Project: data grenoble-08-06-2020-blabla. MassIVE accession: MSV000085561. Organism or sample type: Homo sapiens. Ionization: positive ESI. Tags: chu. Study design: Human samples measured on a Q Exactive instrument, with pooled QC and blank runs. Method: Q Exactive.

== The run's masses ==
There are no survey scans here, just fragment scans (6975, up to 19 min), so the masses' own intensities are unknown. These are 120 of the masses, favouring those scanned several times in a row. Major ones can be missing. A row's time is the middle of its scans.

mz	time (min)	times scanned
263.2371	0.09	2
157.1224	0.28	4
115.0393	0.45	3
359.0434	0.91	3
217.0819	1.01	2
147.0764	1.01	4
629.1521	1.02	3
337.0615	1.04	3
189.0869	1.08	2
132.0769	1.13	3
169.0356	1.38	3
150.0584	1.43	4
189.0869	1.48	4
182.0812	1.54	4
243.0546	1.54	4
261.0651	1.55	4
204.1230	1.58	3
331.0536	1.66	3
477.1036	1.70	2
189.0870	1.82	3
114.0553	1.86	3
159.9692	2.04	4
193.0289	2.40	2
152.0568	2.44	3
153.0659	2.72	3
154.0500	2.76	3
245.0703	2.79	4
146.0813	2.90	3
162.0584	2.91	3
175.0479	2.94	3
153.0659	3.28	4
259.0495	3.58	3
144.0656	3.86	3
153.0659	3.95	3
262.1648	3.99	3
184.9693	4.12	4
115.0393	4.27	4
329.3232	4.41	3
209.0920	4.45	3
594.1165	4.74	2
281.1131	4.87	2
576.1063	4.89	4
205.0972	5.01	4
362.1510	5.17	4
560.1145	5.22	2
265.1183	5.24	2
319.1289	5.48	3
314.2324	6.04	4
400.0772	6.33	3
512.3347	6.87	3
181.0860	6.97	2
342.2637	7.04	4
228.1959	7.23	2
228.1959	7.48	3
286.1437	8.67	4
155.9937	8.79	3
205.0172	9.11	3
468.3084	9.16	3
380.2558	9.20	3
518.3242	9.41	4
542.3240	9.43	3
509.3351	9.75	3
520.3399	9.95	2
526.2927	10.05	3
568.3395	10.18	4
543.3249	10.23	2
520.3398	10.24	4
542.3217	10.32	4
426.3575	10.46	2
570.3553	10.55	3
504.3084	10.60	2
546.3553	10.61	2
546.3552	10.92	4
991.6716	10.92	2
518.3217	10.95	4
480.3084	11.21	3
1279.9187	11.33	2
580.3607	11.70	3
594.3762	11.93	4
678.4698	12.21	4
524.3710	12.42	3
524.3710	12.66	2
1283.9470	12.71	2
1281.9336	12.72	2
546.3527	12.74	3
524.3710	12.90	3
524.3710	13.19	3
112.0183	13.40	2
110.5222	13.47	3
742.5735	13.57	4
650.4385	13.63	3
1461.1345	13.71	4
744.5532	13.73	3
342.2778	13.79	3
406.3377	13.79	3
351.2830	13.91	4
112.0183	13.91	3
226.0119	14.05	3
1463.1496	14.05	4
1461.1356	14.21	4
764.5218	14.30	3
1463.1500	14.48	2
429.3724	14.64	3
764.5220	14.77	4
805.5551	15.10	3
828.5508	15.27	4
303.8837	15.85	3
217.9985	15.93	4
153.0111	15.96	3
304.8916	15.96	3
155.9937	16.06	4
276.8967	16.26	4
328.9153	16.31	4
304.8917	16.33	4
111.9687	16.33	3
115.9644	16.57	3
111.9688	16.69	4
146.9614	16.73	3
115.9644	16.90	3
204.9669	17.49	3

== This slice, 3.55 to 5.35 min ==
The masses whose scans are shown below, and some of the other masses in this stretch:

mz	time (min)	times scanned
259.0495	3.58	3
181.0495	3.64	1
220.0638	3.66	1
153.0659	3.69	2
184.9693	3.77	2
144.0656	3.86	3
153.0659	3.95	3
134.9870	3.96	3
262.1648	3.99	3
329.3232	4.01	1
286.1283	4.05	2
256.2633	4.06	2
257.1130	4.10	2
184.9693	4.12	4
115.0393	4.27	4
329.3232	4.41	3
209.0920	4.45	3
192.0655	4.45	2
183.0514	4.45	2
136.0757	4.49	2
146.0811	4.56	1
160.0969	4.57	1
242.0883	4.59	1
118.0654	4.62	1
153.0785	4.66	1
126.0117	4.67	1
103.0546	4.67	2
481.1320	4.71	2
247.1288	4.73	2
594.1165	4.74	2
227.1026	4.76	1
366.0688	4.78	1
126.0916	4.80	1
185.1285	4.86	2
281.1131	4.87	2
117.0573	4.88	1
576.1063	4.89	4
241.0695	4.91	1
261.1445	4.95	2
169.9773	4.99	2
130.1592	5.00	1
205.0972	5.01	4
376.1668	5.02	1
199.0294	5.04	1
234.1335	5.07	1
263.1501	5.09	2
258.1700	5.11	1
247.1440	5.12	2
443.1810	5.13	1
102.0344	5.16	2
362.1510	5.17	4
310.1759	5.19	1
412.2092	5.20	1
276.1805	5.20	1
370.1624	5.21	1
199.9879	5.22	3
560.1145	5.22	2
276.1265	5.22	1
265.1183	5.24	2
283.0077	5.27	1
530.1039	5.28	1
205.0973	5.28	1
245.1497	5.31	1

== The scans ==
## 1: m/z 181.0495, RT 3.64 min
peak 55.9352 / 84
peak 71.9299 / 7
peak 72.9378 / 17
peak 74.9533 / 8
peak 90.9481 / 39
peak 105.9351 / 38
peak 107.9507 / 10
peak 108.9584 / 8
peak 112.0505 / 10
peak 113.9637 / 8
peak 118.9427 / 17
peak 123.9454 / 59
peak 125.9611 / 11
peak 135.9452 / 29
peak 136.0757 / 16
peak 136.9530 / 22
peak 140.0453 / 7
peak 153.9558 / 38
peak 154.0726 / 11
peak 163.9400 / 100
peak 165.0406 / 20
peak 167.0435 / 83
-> Likely formula C9H8O4 ([M+H]+, ion C9H9O4+). Much of the strong signal is not assigned to this ion.

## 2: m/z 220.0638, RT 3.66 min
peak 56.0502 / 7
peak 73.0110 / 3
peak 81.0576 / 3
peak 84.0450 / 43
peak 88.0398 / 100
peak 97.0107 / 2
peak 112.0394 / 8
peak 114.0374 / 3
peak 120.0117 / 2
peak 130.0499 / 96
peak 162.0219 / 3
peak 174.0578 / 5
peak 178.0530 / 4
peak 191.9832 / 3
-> Likely formula C8H13NO4S ([M+H]+, ion C8H14NO4S+). (p = 0.98). Class: Carboxylic acids and derivatives.
Possible structures for C8H13NO4S [M+H]+ (probability): N-acetylalliin, C=CCS(=O)CC(NC(C)=O)C(=O)O 0.13 | not listed 0.87
Assigned peaks: 178.0530: C6H12NO3S+ (loss of C2H2O) | 130.0499: C5H8NO3+ (loss of C3H6OS) | 112.0394: C5H6NO2+ | 88.0398: C3H6NO2+ | 84.0450: C4H6NO+ | 56.0502: C3H6N+

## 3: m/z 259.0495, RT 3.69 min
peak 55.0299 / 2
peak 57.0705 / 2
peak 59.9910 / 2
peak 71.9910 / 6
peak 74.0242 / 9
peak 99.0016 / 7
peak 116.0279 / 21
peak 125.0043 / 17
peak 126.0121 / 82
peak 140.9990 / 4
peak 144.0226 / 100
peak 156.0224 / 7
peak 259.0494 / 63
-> Likely formula C8H10N4O4S ([M+H]+, ion C8H11N4O4S+). (p = 0.95).
Possible structures for C8H10N4O4S [M+H]+ (probability): CON=C(C(=O)NCC(=O)O)c1csc(N)n1 (in silico) 0.20 | Nc1nc(C(C=O)=NOCC(N)C(=O)O)cs1 0.04 | not listed 0.76
Assigned peaks: 259.0494: C8H11N4O4S+ (precursor) | 156.0224: C5H6N3OS+ | 144.0226: C4H6N3OS+ | 126.0121: C4H4N3S+ | 125.0043: C4H3N3S+• | 116.0279: C3H6N3S+ | 99.0016: C3H3N2S+ | 74.0242: C2H4NO2+ | 71.9910: C2H2NS+

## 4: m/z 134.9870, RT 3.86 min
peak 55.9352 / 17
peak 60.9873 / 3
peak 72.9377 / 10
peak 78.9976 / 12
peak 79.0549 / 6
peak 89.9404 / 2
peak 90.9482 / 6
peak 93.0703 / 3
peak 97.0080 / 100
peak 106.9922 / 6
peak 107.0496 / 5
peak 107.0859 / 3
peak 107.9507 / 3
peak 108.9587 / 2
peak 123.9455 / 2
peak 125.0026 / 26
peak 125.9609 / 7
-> Formula: undetermined. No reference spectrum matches.

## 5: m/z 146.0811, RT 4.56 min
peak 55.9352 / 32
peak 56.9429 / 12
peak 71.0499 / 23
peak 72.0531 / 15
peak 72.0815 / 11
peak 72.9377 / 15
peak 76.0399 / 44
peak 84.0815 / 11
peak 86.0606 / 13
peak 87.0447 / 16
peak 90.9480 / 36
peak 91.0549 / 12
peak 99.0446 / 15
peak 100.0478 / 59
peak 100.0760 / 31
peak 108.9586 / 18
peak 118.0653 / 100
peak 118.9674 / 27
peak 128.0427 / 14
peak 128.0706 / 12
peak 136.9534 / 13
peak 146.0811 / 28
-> Likely formula C6H11NO3 ([M+H]+, ion C6H12NO3+).

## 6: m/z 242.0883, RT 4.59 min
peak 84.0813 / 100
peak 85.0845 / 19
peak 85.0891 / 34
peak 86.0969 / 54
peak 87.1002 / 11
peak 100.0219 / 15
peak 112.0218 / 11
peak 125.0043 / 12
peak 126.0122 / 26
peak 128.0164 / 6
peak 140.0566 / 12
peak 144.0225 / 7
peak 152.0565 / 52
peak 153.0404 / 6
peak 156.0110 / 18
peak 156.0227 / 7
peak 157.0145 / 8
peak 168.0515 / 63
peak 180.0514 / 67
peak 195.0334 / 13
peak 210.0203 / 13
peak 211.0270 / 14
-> Tentative composition C8H12N5O4+. (p = 0.58).
Possible structures for C8H11N5O4 [M+H]+ (probability): Nc1nc2c([nH]c(=O)n2COCCO)c(=O)[nH]1 0.40 | not listed 0.60
Assigned peaks: 180.0514: C6H6N5O2+ (loss of C2H6O2) | 168.0515: C5H6N5O2+ (loss of C3H6O2) | 153.0404: C5H5N4O2+ (loss of C3H7NO2) | 152.0565: C5H6N5O+ (loss of C3H6O3) | 86.0969: C5H12N+ | 84.0813: C5H10N+

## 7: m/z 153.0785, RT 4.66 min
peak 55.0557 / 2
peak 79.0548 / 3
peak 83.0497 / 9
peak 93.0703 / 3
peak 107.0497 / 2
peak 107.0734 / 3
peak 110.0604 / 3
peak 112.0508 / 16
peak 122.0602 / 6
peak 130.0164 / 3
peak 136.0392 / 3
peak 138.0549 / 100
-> Fragments with one fitting formula: 122.0602 C7H8NO+, 112.0508 C4H6N3O+, 83.0497 C5H7O+. Formula: undetermined. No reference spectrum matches.

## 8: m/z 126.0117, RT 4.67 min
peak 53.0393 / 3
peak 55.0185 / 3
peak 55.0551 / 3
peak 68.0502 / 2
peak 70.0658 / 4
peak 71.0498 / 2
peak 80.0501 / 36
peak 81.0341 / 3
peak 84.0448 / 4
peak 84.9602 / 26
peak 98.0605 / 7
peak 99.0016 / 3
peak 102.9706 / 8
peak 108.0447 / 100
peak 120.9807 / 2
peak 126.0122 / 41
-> Formula: undetermined. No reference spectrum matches.

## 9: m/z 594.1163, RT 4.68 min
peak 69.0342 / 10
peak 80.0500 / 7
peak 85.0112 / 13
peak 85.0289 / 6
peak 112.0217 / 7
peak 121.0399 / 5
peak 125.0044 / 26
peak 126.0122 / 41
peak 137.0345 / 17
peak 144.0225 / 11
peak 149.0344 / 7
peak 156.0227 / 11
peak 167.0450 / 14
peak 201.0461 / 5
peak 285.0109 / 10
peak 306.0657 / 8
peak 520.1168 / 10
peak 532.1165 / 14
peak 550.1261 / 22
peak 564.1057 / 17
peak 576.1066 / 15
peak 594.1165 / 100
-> Tentative composition C20H28N5O12S2+. This ion alone may not settle the call. (p = 0.88).
Assigned peaks: 594.1165: C20H28N5O12S2+ (precursor) | 167.0450: C7H7N2O3+ | 156.0227: C5H6N3OS+ | 149.0344: C7H5N2O2+ | 144.0225: C4H6N3OS+ | 137.0345: C6H5N2O2+ | 126.0122: C4H4N3S+ | 125.0044: C4H3N3S+• | 121.0399: C6H5N2O+ | 112.0217: C5H6NS+ | 85.0289: C4H5O2+ | 85.0112: C4H5S+ | 80.0500: C5H6N+ | 69.0342: C4H5O+

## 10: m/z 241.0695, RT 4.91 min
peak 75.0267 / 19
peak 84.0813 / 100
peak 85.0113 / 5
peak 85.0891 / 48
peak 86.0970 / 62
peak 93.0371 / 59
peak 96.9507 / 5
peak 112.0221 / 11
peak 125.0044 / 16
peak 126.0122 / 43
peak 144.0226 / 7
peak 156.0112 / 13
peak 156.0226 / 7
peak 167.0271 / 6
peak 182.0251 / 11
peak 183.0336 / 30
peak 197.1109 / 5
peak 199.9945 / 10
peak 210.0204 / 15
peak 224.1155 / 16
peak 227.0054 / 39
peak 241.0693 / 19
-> Formula: undetermined. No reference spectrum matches.

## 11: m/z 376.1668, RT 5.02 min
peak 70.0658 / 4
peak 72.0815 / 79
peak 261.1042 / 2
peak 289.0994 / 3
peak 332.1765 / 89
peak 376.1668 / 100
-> Composition C19H23FN3O4+; not identified further.

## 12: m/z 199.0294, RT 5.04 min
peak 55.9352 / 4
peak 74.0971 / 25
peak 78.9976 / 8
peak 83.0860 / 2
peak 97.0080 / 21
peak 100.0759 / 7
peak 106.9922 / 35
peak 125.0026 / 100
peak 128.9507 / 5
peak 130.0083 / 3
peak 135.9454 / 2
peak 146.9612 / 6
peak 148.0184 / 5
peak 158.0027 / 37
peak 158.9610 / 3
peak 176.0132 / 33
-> Formula: undetermined. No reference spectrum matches.

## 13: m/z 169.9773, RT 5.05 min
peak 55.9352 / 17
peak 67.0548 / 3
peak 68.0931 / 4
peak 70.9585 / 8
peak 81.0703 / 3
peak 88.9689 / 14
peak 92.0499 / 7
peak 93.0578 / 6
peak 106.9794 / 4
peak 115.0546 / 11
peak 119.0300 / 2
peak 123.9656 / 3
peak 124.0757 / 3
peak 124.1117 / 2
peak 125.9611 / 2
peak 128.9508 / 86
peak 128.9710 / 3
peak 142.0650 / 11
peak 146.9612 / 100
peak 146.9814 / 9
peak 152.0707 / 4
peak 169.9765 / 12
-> Likely inorganic or metal-containing ion. (p = 0.80)

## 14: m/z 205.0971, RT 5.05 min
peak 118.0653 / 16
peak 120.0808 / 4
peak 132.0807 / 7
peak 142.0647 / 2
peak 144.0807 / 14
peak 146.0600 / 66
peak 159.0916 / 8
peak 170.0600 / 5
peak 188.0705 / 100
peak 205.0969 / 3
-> Likely Tryptophan, NC(Cc1c[nH]c2ccccc12)C(=O)O (C11H12N2O2, [M+H]+). (p = 0.84). Class: Indoles and derivatives.
Possible structures for C11H12N2O2 [M+H]+ (probability): Tryptophan, NC(Cc1c[nH]c2ccccc12)C(=O)O 0.84 | not listed 0.16
Assigned peaks: 205.0969: C11H13N2O2+ (precursor) | 188.0705: C11H10NO2+ (loss of NH3) | 170.0600: C11H8NO+ (loss of H2O + NH3) | 159.0916: C10H11N2+ tryptophan immonium | 146.0600: C9H8NO+ (loss of C2H5NO) | 144.0807: C10H10N+ (loss of CH3NO2) | 132.0807: C9H10N+ (loss of C2H3NO2) | 118.0653: C8H8N+ (loss of C3H5NO2)

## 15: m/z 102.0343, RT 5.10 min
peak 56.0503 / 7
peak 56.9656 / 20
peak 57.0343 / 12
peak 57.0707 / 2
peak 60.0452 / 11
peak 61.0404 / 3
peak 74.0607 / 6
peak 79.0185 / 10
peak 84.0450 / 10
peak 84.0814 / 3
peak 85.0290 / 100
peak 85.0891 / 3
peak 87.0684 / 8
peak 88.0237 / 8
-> Formula: undetermined. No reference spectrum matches.

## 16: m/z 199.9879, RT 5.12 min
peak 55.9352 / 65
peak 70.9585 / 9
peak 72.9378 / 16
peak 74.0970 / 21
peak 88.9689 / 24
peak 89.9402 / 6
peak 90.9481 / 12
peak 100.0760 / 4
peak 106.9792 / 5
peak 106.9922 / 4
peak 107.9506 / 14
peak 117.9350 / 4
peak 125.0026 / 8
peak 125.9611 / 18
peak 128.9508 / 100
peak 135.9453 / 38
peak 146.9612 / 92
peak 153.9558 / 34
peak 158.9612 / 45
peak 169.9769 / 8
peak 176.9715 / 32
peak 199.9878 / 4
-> Likely inorganic or metal-containing ion. (p = 0.80)

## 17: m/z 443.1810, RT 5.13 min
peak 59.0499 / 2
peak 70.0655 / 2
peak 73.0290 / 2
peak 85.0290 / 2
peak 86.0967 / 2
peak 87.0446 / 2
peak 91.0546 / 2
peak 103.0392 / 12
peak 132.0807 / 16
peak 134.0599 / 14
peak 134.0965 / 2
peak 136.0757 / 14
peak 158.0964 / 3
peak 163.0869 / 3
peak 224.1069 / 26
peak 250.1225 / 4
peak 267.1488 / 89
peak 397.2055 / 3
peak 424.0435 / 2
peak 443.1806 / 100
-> Likely formula C23H26N2O7 ([M+H]+, ion C23H27N2O7+).

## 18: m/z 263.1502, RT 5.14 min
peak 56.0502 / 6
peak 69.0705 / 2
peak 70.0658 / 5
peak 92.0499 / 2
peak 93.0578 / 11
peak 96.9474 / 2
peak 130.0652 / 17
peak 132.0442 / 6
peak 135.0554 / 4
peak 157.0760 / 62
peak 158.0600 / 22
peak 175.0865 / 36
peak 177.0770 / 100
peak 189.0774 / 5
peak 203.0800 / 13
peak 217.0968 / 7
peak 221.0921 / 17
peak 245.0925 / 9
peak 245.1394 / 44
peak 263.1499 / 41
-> Likely formula C13H18N4O2 ([M+H]+, ion C13H19N4O2+). This scan alone may not settle the call. (p = 0.84).
Assigned peaks: 263.1499: C13H19N4O2+ (precursor) | 189.0774: C9H9N4O+ (loss of C4H10O) | 177.0770: C8H9N4O+ (loss of C5H10O) | 175.0865: C10H11N2O+ (loss of C3H8N2O) | 158.0600: C10H8NO+ | 157.0760: C10H9N2+ | 132.0442: C8H6NO+ | 130.0652: C9H8N+ | 93.0578: C6H7N+• | 70.0658: C4H8N+ | 56.0502: C3H6N+

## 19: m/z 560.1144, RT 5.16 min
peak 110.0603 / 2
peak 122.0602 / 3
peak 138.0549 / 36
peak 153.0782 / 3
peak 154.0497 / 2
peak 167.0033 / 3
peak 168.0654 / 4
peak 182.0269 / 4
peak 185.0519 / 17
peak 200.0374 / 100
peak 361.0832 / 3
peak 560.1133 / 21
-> Tentative composition C22H24F2N3O10S+. (p = 0.75).
Assigned peaks: 560.1133: C22H24F2N3O10S+ (precursor) | 138.0549: C7H8NO2+

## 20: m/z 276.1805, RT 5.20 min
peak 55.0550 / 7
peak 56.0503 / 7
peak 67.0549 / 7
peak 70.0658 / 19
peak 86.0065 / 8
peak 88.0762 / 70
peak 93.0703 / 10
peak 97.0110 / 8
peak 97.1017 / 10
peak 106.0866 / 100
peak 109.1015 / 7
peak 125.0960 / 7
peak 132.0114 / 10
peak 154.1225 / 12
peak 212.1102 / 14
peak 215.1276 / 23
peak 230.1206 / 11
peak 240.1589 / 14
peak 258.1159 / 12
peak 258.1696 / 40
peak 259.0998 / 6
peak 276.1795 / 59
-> Fragments with one fitting formula: 109.1015 C8H13+, 106.0866 C4H12NO2+, 97.1017 C7H13+, 88.0762 C4H10NO+, 70.0658 C4H8N+, 67.0549 C5H7+. Possible markers: 70.0658 (proline immonium). Formula: undetermined. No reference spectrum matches.

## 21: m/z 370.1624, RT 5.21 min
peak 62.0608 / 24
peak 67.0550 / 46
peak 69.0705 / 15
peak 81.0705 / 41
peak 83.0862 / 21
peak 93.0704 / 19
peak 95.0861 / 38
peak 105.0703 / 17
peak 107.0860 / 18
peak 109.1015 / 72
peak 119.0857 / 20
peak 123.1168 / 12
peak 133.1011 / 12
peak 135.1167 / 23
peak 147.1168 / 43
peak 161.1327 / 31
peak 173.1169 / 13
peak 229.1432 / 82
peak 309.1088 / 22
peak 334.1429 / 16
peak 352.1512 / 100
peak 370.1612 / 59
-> Composition C14H29NO8P+; not identified further. (p = 0.94).
Assigned peaks: 370.1612: C14H29NO8P+ (precursor) | 334.1429: C14H25NO6P+ (loss of 2 H2O) | 173.1169: C9H17O3+ | 161.1327: C12H17+ | 147.1168: C11H15+ | 135.1167: C10H15+ | 133.1011: C10H13+ | 123.1168: C9H15+ | 119.0857: C9H11+ | 109.1015: C8H13+ | 107.0860: C8H11+ | 105.0703: C8H9+ | 95.0861: C7H11+ | 93.0704: C7H9+ | 83.0862: C6H11+ | 81.0705: C6H9+ | 69.0705: C5H9+ | 67.0550: C5H7+ | 62.0608: C2H8NO+

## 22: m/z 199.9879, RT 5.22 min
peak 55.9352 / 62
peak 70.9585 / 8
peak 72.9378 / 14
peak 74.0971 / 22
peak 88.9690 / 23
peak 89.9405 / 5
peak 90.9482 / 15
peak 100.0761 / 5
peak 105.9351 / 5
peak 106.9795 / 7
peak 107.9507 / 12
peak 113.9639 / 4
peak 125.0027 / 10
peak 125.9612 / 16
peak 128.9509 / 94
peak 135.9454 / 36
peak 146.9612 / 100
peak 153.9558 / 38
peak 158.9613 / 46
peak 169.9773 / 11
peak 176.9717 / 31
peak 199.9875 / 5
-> Likely inorganic or metal-containing ion. (p = 0.80)

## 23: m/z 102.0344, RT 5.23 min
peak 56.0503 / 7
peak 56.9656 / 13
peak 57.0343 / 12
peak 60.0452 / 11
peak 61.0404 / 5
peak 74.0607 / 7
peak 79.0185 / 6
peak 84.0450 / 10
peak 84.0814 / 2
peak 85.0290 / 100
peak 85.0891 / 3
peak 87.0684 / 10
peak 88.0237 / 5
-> Formula: undetermined. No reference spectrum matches.

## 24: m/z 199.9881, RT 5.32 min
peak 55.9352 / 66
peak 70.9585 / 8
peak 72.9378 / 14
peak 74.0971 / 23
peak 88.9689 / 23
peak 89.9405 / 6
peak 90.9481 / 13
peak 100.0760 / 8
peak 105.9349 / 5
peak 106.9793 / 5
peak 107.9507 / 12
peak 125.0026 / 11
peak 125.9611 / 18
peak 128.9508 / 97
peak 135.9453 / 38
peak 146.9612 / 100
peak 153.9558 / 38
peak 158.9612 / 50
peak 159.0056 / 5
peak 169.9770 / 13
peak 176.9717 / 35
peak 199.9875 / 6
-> Likely inorganic or metal-containing ion. (p = 0.80)

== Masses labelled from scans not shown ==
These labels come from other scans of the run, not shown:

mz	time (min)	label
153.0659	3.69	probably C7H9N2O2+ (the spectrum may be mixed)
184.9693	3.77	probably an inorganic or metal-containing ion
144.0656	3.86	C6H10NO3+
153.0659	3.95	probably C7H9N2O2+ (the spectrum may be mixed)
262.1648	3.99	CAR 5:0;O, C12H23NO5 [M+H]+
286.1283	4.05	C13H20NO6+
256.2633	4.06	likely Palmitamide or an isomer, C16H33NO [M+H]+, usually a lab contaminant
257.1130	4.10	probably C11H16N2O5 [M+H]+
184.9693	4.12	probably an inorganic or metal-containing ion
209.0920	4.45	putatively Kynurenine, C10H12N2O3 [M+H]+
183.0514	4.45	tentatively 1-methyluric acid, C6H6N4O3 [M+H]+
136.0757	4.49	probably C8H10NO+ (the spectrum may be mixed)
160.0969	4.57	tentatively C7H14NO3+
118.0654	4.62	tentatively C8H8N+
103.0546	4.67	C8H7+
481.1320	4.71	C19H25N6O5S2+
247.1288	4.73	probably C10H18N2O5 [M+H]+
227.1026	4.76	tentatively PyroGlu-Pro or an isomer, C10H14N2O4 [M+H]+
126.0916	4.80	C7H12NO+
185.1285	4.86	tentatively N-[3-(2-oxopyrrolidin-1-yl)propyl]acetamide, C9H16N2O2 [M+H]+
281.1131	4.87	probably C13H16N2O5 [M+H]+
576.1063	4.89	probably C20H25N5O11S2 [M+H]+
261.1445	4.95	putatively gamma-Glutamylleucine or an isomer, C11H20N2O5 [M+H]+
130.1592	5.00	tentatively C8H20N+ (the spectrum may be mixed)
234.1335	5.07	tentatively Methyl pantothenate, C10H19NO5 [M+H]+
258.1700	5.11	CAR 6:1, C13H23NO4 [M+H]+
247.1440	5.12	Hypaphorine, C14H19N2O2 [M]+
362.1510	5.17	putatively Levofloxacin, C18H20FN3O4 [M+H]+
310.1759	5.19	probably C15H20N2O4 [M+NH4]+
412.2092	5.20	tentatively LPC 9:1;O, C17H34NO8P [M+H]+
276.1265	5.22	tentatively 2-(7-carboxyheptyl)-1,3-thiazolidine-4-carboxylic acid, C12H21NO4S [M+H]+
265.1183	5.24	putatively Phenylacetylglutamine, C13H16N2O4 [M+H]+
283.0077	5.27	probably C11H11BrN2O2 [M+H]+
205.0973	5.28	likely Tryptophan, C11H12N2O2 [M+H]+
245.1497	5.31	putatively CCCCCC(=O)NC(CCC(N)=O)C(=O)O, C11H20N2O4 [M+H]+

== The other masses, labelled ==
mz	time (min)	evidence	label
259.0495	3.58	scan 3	probably C8H10N4O4S [M+H]+
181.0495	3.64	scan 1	probably C9H8O4 [M+H]+ (the spectrum may be mixed)
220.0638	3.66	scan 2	probably C8H13NO4S [M+H]+
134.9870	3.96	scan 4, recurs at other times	unassigned (perhaps background, or a peak's tail)
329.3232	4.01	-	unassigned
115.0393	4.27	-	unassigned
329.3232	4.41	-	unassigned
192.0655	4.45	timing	probably [M+H-NH3]+ of the molecule that gives 209.0920 (putatively Kynurenine)
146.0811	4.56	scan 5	probably C6H11NO3 [M+H]+
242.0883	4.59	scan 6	tentatively C8H12N5O4+
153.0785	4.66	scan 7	unassigned
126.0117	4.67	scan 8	unassigned
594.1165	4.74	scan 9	tentatively C20H28N5O12S2+
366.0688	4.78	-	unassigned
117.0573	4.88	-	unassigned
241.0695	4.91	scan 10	unassigned
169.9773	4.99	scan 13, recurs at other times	probably an inorganic or metal-containing ion (perhaps background, or a peak's tail)
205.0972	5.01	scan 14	likely Tryptophan, C11H12N2O2 [M+H]+
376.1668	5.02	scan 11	probably C19H23FN3O4+
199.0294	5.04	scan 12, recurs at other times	unassigned (perhaps background, or a peak's tail)
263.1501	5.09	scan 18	probably C13H18N4O2 [M+H]+
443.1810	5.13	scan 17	probably C23H26N2O7 [M+H]+
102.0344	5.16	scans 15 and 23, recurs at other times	unassigned (perhaps background, or a peak's tail)
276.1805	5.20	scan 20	unassigned
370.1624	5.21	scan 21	C14H29NO8P+
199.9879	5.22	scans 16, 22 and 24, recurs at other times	probably an inorganic or metal-containing ion (perhaps background, or a peak's tail)
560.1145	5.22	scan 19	tentatively C22H24F2N3O10S+
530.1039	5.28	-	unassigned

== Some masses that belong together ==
- At 4.45 min, 2 masses probably come from one molecule, putatively Kynurenine (C10H12N2O3): 209.0920 [M+H]+ and 192.0655 [M+H-NH3]+.